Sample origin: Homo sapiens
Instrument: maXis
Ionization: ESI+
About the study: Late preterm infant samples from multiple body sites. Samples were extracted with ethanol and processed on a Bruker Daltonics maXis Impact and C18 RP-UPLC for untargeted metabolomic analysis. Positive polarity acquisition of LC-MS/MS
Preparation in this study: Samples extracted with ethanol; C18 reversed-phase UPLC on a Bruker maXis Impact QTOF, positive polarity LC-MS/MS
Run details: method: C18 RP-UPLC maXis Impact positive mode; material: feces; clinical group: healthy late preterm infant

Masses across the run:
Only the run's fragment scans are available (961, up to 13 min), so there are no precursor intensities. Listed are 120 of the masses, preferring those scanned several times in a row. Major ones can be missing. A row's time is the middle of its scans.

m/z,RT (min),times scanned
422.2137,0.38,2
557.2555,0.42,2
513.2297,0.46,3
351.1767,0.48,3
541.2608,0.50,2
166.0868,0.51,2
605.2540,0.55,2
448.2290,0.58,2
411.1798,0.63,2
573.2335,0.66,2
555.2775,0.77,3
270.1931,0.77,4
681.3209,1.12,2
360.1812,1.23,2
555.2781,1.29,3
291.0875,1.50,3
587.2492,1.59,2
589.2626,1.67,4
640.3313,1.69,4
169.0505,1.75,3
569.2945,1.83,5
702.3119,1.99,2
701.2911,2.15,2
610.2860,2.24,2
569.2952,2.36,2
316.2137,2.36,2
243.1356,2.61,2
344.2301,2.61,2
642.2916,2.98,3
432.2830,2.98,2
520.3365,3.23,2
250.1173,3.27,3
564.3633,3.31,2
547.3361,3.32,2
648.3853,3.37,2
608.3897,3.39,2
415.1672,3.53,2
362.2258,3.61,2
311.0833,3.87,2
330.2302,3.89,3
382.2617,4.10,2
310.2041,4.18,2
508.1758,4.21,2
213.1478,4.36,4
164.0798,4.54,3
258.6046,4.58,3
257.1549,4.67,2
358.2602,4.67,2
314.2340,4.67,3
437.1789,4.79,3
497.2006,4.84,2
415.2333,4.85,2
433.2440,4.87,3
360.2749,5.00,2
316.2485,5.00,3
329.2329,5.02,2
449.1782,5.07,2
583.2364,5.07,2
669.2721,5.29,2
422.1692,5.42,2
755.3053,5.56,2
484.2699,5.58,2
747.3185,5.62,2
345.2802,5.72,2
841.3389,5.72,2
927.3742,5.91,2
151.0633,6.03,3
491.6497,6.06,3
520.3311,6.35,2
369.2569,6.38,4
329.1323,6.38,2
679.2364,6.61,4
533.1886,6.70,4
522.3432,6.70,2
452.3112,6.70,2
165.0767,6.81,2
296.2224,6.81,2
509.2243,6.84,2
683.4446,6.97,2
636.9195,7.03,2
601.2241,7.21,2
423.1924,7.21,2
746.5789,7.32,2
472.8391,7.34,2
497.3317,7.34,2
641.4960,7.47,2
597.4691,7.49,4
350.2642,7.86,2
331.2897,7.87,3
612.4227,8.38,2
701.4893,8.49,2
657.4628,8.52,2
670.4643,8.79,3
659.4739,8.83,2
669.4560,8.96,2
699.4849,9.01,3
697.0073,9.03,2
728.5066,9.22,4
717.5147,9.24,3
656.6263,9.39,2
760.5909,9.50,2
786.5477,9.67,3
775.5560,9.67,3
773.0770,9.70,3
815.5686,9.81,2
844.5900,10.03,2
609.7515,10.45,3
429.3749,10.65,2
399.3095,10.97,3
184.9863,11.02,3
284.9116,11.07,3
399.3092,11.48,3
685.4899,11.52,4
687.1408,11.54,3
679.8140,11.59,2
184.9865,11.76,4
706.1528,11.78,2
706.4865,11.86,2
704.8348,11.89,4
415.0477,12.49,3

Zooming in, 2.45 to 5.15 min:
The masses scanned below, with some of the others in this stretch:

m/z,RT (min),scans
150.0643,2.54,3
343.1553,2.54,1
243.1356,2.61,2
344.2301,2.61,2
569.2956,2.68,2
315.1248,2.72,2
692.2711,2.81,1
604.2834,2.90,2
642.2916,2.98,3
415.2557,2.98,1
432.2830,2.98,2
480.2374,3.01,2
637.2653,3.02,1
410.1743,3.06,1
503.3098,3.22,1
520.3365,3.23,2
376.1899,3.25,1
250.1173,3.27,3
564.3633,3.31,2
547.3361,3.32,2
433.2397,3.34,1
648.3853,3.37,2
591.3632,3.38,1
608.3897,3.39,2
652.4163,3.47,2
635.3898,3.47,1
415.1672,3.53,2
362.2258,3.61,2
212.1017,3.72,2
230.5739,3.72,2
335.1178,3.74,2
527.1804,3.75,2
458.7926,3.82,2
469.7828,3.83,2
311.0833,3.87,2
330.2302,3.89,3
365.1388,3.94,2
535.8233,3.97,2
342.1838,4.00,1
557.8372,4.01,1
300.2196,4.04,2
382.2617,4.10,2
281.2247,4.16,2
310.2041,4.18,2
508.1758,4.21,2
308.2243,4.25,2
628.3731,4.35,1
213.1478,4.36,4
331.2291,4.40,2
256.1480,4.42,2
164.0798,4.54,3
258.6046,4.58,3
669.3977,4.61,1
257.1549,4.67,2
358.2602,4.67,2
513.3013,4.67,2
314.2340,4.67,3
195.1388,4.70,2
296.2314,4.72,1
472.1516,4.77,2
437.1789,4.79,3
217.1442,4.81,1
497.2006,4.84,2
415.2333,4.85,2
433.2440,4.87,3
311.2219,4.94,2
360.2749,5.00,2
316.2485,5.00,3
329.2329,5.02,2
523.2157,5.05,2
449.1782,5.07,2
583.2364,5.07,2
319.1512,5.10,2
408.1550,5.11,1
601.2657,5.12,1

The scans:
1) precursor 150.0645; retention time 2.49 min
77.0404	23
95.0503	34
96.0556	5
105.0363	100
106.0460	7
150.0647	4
C7H8N3O+; most likely C7H7N3O as [M+H]+. No structure assigned. Much of the strong signal is not assigned to this ion.

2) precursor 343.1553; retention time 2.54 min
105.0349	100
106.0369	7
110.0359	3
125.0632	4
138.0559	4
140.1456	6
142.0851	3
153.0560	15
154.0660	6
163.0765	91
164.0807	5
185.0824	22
Tentatively Di(propylene glycol) dibenzoate, CC(COCC(C)OC(=O)c1ccccc1)OC(=O)c1ccccc1 (C20H22O5, [M+H]+).
Candidates for C20H22O5 [M+H]+, with the chance of each:
- Di(propylene glycol) dibenzoate, CC(COCC(C)OC(=O)c1ccccc1)OC(=O)c1ccccc1: 0.58
- 2-(2-benzoyloxypropoxy)propyl benzoate, CC(COC(=O)c1ccccc1)OCC(C)OC(=O)c1ccccc1: 0.11
- 3-(3-benzoyloxypropoxy)propyl benzoate, O=C(OCCCOCCCOC(=O)c1ccccc1)c1ccccc1: 0.10
- 2-(1-benzoyloxypropan-2-yloxy)propyl benzoate, CC(COC(=O)c1ccccc1)OC(C)COC(=O)c1ccccc1: 0.09
- something else: 0.12
Peaks:
- 105.0349 C7H5O+
- 153.0560 C8H9O3+
- 163.0765 C10H11O2+
- 185.0824 C9H13O4+

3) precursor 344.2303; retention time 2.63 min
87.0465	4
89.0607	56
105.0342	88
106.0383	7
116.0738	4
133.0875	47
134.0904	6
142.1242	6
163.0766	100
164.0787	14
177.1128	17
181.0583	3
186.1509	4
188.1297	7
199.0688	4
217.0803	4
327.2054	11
[M+NH4]+ of C14H30O8, probably heptaethylene glycol, OCCOCCOCCOCCOCCOCCOCCO.
Candidates for C14H30O8 [M+NH4]+, with the chance of each:
- heptaethylene glycol, OCCOCCOCCOCCOCCOCCOCCO: 0.88
- something else: 0.12
Peaks:
- 87.0465 C4H7O2+
- 89.0607 C4H9O2+ from *CCOCCO
- 105.0342 C7H5O+
- 133.0875 C6H13O3+ from *CCOCCOCCO
- 163.0766 C10H11O2+
- 177.1128 C8H17O4+ from *CCOCCOCCOCCO
- 188.1297 C9H18NO3+
- 327.2054 C14H31O8+ loss of NH3

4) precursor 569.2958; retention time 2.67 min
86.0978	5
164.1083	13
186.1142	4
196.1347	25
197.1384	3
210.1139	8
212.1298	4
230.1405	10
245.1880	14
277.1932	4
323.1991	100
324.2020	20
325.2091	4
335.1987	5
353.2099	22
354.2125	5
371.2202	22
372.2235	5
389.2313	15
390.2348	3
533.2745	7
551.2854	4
Candidate ion formulas, none certain: C30H41N4O7+, score 0.10. Neutral losses: C6H12O6 to 389.2313, C12H20O10 to 245.1880.

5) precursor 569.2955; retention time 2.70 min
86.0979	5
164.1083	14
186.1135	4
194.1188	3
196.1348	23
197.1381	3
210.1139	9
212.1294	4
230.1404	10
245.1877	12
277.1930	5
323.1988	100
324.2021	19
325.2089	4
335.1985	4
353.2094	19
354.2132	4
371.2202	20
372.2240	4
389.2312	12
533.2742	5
Neutral losses: C6H12O6 to 389.2312, C12H20O10 to 245.1877.

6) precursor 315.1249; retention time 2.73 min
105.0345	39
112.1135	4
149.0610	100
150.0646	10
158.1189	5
[M+H]+ of C18H18O5; probably Diethylene glycol dibenzoate, O=C(OCCOCCOC(=O)c1ccccc1)c1ccccc1 or a near isomer.
Candidates for C18H18O5 [M+H]+, with the chance of each:
- Diethylene glycol dibenzoate, O=C(OCCOCCOC(=O)c1ccccc1)c1ccccc1: 0.48
- something else: 0.52
Peaks:
- 105.0345 C7H5O+
- 149.0610 C9H9O2+

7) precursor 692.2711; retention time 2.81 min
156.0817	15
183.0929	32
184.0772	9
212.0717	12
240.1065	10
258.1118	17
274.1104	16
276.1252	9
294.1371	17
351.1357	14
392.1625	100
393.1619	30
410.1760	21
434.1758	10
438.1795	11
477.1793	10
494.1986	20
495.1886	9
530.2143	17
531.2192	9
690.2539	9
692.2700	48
Candidate ion formulas, none certain: C25H46N3O19+, score 0.13.

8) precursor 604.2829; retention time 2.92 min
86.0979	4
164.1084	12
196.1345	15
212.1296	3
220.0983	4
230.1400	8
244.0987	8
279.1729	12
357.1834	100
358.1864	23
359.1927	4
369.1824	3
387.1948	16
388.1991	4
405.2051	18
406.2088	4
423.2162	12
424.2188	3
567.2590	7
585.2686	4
Candidate ion formulas, none certain: C37H38N3O5+, score 0.17.

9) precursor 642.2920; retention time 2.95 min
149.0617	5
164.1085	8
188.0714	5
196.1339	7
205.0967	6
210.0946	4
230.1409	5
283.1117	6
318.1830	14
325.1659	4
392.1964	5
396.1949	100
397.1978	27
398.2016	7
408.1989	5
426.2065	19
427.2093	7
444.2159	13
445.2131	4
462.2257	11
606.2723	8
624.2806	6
Ion formula probably C29H44N3O13+.
Peaks:
- 149.0617 C9H9O2+
- 164.1085 C10H14NO+
- 188.0714 C11H10NO2+
- 196.1339 C11H18NO2+
- 205.0967 C11H13N2O2+
- 230.1409 C11H20NO4+
- 318.1830 C17H24N3O3+
- 392.1964 C17H30NO9+
- 408.1989 C16H30N3O9+
- 462.2257 C23H32N3O7+
- 606.2723 C29H40N3O11+ loss of 2 H2O
- 624.2806 C29H42N3O12+ loss of H2O

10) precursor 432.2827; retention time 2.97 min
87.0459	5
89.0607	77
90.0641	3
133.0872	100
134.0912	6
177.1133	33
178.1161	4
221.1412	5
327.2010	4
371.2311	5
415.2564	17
[M+NH4]+ of C18H38O10, probably Nonaethylene glycol, OCCOCCOCCOCCOCCOCCOCCOCCOCCO.
Candidates for C18H38O10 [M+NH4]+, with the chance of each:
- Nonaethylene glycol, OCCOCCOCCOCCOCCOCCOCCOCCOCCO: 0.87
- something else: 0.13
Peaks:
- 87.0459 C4H7O2+
- 89.0607 C4H9O2+ from *CCOCCO
- 133.0872 C6H13O3+ from *CCOCCOCCO
- 177.1133 C8H17O4+ from *CCOCCOCCOCCO
- 221.1412 C10H21O5+ from *CCOCCOCCOCCOCCO
- 371.2311 C16H35O9+ from *OCCOCCOCCOCCOCCOCCOCCOCCO
- 415.2564 C18H39O10+ loss of NH3

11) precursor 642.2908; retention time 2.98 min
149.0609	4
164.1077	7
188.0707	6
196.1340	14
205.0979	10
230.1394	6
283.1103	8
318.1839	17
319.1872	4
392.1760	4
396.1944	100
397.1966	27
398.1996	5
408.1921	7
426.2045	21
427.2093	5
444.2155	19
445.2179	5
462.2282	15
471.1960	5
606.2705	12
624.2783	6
Ion formula probably C29H44N3O13+.
Peaks:
- 149.0609 C9H9O2+
- 164.1077 C10H14NO+
- 188.0707 C11H10NO2+
- 196.1340 C11H18NO2+
- 205.0979 C11H13N2O2+
- 230.1394 C11H20NO4+
- 283.1103 C16H15N2O3+
- 318.1839 C17H24N3O3+
- 462.2282 C23H32N3O7+
- 471.1960 C21H31N2O10+
- 606.2705 C29H40N3O11+ loss of 2 H2O
- 624.2783 C29H42N3O12+ loss of H2O

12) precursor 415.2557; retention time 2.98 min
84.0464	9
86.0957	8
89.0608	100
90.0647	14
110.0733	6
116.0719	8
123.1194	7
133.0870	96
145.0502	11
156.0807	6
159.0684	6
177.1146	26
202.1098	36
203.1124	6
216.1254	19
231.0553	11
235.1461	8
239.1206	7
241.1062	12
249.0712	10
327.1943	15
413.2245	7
Comes out with scan 10, and the two masses fit one molecule, C18H38O10, as [M+NH4]+ there and [M+H]+ here. [M+H]+ of C18H38O10, probably Nonaethylene glycol, OCCOCCOCCOCCOCCOCCOCCOCCOCCO.
Candidates for C18H38O10 [M+H]+, with the chance of each:
- Nonaethylene glycol, OCCOCCOCCOCCOCCOCCOCCOCCOCCO: 0.76
- something else: 0.24
Peaks:
- 89.0608 C4H9O2+ from *CCOCCO
- 123.1194 C9H15+
- 133.0870 C6H13O3+ from *CCOCCOCCO
- 145.0502 C6H9O4+
- 177.1146 C8H17O4+ from *CCOCCOCCOCCO

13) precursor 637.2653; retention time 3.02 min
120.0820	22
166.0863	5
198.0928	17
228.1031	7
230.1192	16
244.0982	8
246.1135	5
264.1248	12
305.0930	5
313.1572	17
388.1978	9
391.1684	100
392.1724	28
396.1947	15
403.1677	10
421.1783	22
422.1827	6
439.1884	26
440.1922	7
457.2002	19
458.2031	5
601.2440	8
Neutral losses: C6H12O6 to 457.2002, C12H20O10 to 313.1572.

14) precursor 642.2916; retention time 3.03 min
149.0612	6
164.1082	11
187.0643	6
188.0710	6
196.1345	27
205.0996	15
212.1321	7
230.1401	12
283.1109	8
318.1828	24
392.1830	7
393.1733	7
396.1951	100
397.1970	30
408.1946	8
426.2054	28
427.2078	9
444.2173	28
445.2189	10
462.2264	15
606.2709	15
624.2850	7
Ion formula probably C29H44N3O13+.
Peaks:
- 149.0612 C9H9O2+
- 164.1082 C10H14NO+
- 188.0710 C11H10NO2+
- 196.1345 C11H18NO2+
- 205.0996 C11H13N2O2+
- 230.1401 C11H20NO4+
- 318.1828 C17H24N3O3+
- 393.1733 C12H29N2O12+
- 462.2264 C23H32N3O7+
- 606.2709 C29H40N3O11+ loss of 2 H2O
- 624.2850 C29H42N3O12+ loss of H2O

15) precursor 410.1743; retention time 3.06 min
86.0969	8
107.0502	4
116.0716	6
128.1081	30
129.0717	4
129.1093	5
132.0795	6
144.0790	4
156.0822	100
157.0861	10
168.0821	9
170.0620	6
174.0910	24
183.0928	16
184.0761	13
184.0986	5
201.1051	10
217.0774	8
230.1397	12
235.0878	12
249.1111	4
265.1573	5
Ion formula probably C18H29NNaO8+. Another ion of the same compound would help confirm this.
Peaks:
- 86.0969 C5H12N+
- 107.0502 C7H7O+
- 116.0716 C5H10NO2+
- 128.1081 C7H14NO+
- 129.0717 C10H9+
- 132.0795 C7H11NNa+
- 144.0790 C8H11NNa+
- 156.0822 C11H10N+
- 168.0821 C12H10N+
- 170.0620 C11H8NO+

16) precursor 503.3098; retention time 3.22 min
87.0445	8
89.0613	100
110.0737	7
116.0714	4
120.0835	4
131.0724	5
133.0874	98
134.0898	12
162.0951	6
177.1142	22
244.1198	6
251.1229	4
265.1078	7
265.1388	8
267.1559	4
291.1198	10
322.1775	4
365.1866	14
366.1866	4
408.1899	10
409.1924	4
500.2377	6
[M+H]+ of C22H46O12, probably undecaethylene glycol, OCCOCCOCCOCCOCCOCCOCCOCCOCCOCCOCCO.
Candidates for C22H46O12 [M+H]+, with the chance of each:
- undecaethylene glycol, OCCOCCOCCOCCOCCOCCOCCOCCOCCOCCOCCO: 0.90
- something else: 0.10
Peaks:
- 87.0445 C4H7O2+
- 89.0613 C4H9O2+ from *CCOCCO
- 131.0724 C6H11O3+
- 133.0874 C6H13O3+ from *CCOCCOCCO
- 177.1142 C8H17O4+ from *CCOCCOCCOCCO
- 265.1078 C14H17O5+

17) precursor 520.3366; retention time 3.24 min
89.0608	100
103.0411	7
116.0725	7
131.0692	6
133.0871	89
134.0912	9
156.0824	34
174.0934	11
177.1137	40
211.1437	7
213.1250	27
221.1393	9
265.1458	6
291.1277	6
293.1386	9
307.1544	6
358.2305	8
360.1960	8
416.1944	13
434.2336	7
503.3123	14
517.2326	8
Elutes with scan 16, and the two masses fit one molecule, C22H46O12, as [M+H]+ there and [M+NH4]+ here. That would make the ion C22H50NO12+.
Peaks:
- 89.0608 C4H9O2+
- 103.0411 C4H7O3+
- 133.0871 C6H13O3+
- 156.0824 C11H10N+
- 174.0934 C11H12NO+
- 177.1137 C8H17O4+
- 221.1393 C10H21O5+
- 265.1458 C15H21O4+
- 503.3123 C22H47O12+ loss of NH3

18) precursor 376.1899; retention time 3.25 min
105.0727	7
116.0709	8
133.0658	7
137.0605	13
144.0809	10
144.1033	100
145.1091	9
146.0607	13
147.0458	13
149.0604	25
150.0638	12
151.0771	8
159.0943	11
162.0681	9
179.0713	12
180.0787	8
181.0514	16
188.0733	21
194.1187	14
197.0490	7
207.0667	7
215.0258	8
Ion formula probably C16H30N3O5S+. This scan alone may not settle the call.
Peaks:
- 105.0727 C5H13S+
- 116.0709 C5H10NO2+
- 133.0658 C9H9O+
- 137.0605 C8H9O2+
- 144.0809 C10H10N+
- 144.1033 C7H14NO2+
- 146.0607 C9H8NO+
- 147.0458 C9H7O2+
- 149.0604 C9H9O2+
- 151.0771 C9H11O2+
- 162.0681 C8H8N3O+
- 179.0713 C10H11O3+
- 180.0787 C8H10N3O2+
- 181.0514 C9H9O4+
- 194.1187 C11H16NO2+
- 197.0490 C6H13O5S+

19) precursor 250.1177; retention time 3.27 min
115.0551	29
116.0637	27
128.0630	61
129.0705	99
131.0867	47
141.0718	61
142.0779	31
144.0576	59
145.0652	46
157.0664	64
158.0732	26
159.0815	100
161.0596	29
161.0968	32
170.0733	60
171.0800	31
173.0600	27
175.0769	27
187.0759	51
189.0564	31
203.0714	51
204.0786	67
Ion formula probably C14H17O4+. What was isolated is the M+1 isotope of that ion.

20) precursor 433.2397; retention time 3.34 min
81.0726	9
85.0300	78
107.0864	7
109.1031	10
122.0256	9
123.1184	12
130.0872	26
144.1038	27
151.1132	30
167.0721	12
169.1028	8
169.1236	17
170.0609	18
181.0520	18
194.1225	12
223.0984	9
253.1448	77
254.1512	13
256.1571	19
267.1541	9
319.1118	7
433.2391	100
Ion formula probably C20H37N2O6S+. This scan alone may not settle the call.
Peaks:
- 85.0300 C4H5O2+
- 107.0864 C8H11+
- 109.1031 C8H13+
- 122.0256 C6H4NO2+
- 123.1184 C9H15+
- 130.0872 C6H12NO2+
- 144.1038 C7H14NO2+
- 151.1132 C10H15O+
- 167.0721 C9H11O3+
- 169.1028 C13H13+
- 169.1236 C10H17O2+
- 170.0609 C11H8NO+
- 181.0520 C9H9O4+
- 194.1225 C8H20NO2S+
- 223.0984 C12H15O4+
- 253.1448 C14H21O4+
- 256.1571 C13H22NO4+

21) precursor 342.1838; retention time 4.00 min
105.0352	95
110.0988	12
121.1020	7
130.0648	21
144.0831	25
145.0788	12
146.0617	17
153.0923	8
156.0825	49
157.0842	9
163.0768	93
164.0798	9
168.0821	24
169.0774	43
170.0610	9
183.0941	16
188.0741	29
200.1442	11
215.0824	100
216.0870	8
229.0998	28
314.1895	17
Candidate ion formulas, none certain: C19H24N3O3+, score 0.11. Neutral losses: CO to 314.1895. Small ions: 110.0988 C7H12N+.

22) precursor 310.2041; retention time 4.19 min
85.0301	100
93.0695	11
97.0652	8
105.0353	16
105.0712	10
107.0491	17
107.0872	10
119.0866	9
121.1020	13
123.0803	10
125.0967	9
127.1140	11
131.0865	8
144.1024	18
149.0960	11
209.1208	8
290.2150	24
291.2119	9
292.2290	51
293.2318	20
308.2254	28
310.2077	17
A weak lead: CAR 10:3, C17H27NO4, [M+H]+. This scan alone may not settle the call.
Peaks:
- 85.0301 C4H5O2+
- 93.0695 C7H9+
- 97.0652 C6H9O+
- 105.0353 C7H5O+
- 105.0712 C8H9+
- 107.0491 C7H7O+
- 107.0872 C8H11+
- 119.0866 C9H11+
- 121.1020 C9H13+
- 123.0803 C8H11O+
- 125.0967 C8H13O+
- 127.1140 C8H15O+
- 131.0865 C10H11+
- 144.1024 C7H14NO2+
- 149.0960 C10H13O+

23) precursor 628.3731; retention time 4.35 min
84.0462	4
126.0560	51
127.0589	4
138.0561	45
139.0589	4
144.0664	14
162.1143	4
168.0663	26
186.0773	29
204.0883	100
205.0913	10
Ion formula C32H54NO11+; adduct and structure open. This scan alone may not settle the call.
Peaks:
- 126.0560 C6H8NO2+
- 138.0561 C7H8NO2+
- 144.0664 C6H10NO3+
- 162.1143 C7H16NO3+
- 168.0663 C8H10NO3+
- 186.0773 C8H12NO4+
- 204.0883 C8H14NO5+

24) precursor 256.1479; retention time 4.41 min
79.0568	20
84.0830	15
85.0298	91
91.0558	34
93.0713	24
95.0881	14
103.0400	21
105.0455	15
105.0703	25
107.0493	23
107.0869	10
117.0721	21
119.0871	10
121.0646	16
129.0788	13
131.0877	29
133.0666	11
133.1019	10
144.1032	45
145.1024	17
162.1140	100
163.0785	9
Small ions: 107.0869 C8H11+, 95.0881 C7H11+, 93.0713 C7H9+, 84.0830 C5H10N+.

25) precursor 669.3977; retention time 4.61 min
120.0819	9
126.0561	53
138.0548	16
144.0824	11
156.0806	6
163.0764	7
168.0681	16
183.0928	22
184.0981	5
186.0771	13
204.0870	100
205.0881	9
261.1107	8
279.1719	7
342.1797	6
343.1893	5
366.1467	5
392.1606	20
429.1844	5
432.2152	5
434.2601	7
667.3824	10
Ion formula probably C34H57N2O11+.
Candidates for C34H56N2O11 [M+H]+, with the chance of each:
- CC(=O)NC1C(OC2CCC3(C)C(C2)CC(O)C2C3CC(O)C3(C)C(C(C)CCC(=O)NCC(=O)O)CCC23)OC(CO)C(O)C1O: 0.38
- something else: 0.62
Peaks:
- 120.0819 C8H10N+
- 126.0561 C6H8NO2+
- 138.0548 C7H8NO2+
- 144.0824 C10H10N+
- 156.0806 C11H10N+
- 163.0764 C10H11O2+
- 168.0681 C8H10NO3+
- 183.0928 C12H11N2+
- 186.0771 C8H12NO4+
- 204.0870 C8H14NO5+
- 261.1107 C10H17N2O6+
- 279.1719 C15H23N2O3+
- 342.1797 C13H28NO9+
- 434.2601 C24H36NO6+

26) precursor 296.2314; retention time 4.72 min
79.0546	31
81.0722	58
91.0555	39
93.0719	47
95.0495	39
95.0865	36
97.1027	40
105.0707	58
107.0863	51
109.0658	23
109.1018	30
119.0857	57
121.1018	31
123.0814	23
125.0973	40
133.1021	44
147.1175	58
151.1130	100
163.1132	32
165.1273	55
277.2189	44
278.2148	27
A weak lead: FA 18:3;O, C18H30O3, [M+H]+. What was isolated is the M+1 isotope of that ion.

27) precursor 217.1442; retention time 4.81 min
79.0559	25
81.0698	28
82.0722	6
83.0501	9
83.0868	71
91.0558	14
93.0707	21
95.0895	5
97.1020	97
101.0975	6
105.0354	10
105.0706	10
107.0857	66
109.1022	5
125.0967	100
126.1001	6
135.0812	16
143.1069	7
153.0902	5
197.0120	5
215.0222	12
A weak lead: MG 8:0;O, C11H22O5, [M+H-H2O]+. This scan alone may not settle the call.
Peaks:
- 79.0559 C6H7+
- 81.0698 C6H9+
- 83.0501 C5H7O+
- 83.0868 C6H11+
- 91.0558 C7H7+
- 93.0707 C7H9+
- 97.1020 C7H13+
- 101.0975 C6H13O+
- 105.0354 C7H5O+
- 105.0706 C8H9+
- 107.0857 C8H11+
- 109.1022 C8H13+
- 125.0967 C8H13O+ loss of C3H8O3
- 135.0812 C9H11O+
- 143.1069 C8H15O2+ loss of C3H6O2

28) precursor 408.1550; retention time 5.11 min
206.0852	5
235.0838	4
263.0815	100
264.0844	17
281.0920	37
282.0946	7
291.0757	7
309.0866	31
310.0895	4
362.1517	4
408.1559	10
C22H22N3O5+; most likely C22H21N3O5 as [M+H]+. No structure assigned.
Candidates for C22H21N3O5 [M+H]+, with the chance of each:
- CC(C)C(NC(=O)c1cc2c([nH]c3ccccc32)c(-c2ccc(CO)o2)n1)C(=O)O (in silico): 0.23
- something else: 0.77
Peaks:
- 263.0815 C16H11N2O2+
- 281.0920 C16H13N2O3+
- 291.0757 C17H11N2O3+
- 309.0866 C17H13N2O4+ loss of C5H9NO
- 362.1517 C21H20N3O3+ loss of CH2O2
- 408.1559 C22H22N3O5+ precursor

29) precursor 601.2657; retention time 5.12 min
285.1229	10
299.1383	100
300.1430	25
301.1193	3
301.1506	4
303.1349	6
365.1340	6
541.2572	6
C33H37N4O7+; most likely C33H36N4O7 as [M+H]+. No structure assigned.

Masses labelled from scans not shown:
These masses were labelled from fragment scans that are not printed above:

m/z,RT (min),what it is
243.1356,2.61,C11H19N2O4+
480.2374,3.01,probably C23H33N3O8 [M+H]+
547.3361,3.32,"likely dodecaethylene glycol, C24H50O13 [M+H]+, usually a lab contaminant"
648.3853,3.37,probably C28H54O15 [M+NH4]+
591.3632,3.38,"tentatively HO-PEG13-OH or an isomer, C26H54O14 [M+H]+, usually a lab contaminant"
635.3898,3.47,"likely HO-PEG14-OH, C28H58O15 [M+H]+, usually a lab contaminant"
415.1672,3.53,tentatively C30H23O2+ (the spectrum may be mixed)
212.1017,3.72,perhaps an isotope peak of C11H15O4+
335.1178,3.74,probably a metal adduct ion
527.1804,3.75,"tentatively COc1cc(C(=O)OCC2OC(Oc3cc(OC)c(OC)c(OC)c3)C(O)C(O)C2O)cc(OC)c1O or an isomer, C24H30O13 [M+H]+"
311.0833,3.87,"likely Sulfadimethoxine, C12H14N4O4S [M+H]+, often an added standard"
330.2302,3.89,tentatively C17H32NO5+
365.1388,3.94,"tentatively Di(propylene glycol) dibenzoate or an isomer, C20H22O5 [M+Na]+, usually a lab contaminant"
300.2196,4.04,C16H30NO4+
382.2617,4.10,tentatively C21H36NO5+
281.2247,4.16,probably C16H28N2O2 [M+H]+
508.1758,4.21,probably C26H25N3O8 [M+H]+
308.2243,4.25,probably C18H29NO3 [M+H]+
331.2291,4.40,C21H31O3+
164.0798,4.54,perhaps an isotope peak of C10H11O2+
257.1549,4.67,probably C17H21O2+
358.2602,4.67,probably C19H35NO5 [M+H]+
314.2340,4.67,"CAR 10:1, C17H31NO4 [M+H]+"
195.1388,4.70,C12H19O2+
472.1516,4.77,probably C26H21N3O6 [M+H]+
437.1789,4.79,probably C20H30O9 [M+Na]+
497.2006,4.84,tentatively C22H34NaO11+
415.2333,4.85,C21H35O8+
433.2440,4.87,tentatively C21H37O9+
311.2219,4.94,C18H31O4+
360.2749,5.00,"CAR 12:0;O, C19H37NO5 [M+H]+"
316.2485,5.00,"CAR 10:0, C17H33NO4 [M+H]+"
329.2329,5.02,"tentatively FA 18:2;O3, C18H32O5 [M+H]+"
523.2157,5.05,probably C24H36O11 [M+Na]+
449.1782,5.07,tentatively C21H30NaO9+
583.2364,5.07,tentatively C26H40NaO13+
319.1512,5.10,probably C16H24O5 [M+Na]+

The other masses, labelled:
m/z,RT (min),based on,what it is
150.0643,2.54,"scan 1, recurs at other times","probably C7H7N3O [M+H]+ (the spectrum may be mixed) (perhaps background, or a peak's tail)"
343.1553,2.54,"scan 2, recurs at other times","tentatively Di(propylene glycol) dibenzoate, C20H22O5 [M+H]+, usually a lab contaminant (perhaps background, or a peak's tail)"
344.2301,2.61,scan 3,"likely heptaethylene glycol, C14H30O8 [M+NH4]+, usually a lab contaminant"
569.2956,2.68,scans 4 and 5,unknown
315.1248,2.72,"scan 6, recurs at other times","likely Diethylene glycol dibenzoate or an isomer, C18H18O5 [M+H]+, usually a lab contaminant (perhaps background, or a peak's tail)"
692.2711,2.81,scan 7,unknown
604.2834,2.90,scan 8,unknown
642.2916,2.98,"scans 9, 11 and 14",tentatively C29H44N3O13+
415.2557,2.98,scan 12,"likely Nonaethylene glycol, C18H38O10 [M+H]+, usually a lab contaminant"
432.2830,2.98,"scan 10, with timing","probably [M+NH4]+ of the molecule that gives 415.2557 (likely Nonaethylene glycol), usually a lab contaminant"
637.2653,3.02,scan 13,unknown
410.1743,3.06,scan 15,tentatively C18H29NNaO8+
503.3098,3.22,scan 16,"likely undecaethylene glycol, C22H46O12 [M+H]+, usually a lab contaminant"
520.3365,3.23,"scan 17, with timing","probably [M+NH4]+ of the molecule that gives 503.3098 (likely undecaethylene glycol), usually a lab contaminant"
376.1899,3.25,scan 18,tentatively C16H30N3O5S+
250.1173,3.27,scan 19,perhaps an isotope peak of C14H17O4+
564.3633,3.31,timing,"probably [M+NH4]+ of the molecule that gives 547.3361 (likely dodecaethylene glycol), usually a lab contaminant"
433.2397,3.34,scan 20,tentatively C20H37N2O6S+
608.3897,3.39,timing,"probably [M+NH4]+ of the molecule that gives 591.3632 (tentatively HO-PEG13-OH or an isomer), usually a lab contaminant"
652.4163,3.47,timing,"probably [M+NH4]+ of the molecule that gives 635.3898 (likely HO-PEG14-OH), usually a lab contaminant"
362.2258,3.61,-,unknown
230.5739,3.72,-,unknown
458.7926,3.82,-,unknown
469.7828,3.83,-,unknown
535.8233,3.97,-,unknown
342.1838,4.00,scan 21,unknown
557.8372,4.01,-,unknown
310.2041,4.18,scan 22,"tentatively CAR 10:3, C17H27NO4 [M+H]+"
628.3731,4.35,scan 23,probably C32H54NO11+
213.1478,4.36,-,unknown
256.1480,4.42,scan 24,unknown
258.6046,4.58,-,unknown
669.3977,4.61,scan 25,tentatively C34H57N2O11+
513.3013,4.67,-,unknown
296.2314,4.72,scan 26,perhaps an isotope peak of C18H31O3+
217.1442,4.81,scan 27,"tentatively MG 8:0;O, C11H22O5 [M+H-H2O]+"
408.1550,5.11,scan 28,probably C22H21N3O5 [M+H]+
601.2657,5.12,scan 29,probably C33H36N4O7 [M+H]+

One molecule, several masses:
- At 2.98 min, 2 masses probably come from one molecule, likely Nonaethylene glycol (C18H38O10), usually a lab contaminant: 415.2557 [M+H]+ and 432.2830 [M+NH4]+.
- At 3.22 min, 2 masses probably come from one molecule, likely undecaethylene glycol (C22H46O12), usually a lab contaminant: 503.3098 [M+H]+ and 520.3365 [M+NH4]+.
- At 3.32 min, 2 masses probably come from one molecule, likely dodecaethylene glycol (C24H50O13), usually a lab contaminant: 547.3361 [M+H]+ and 564.3633 [M+NH4]+.
- At 3.38 min, 2 masses probably come from one molecule, tentatively HO-PEG13-OH or an isomer (C26H54O14), usually a lab contaminant: 591.3632 [M+H]+ and 608.3897 [M+NH4]+.
- At 3.47 min, 2 masses probably come from one molecule, likely HO-PEG14-OH (C28H58O15), usually a lab contaminant: 635.3898 [M+H]+ and 652.4163 [M+NH4]+.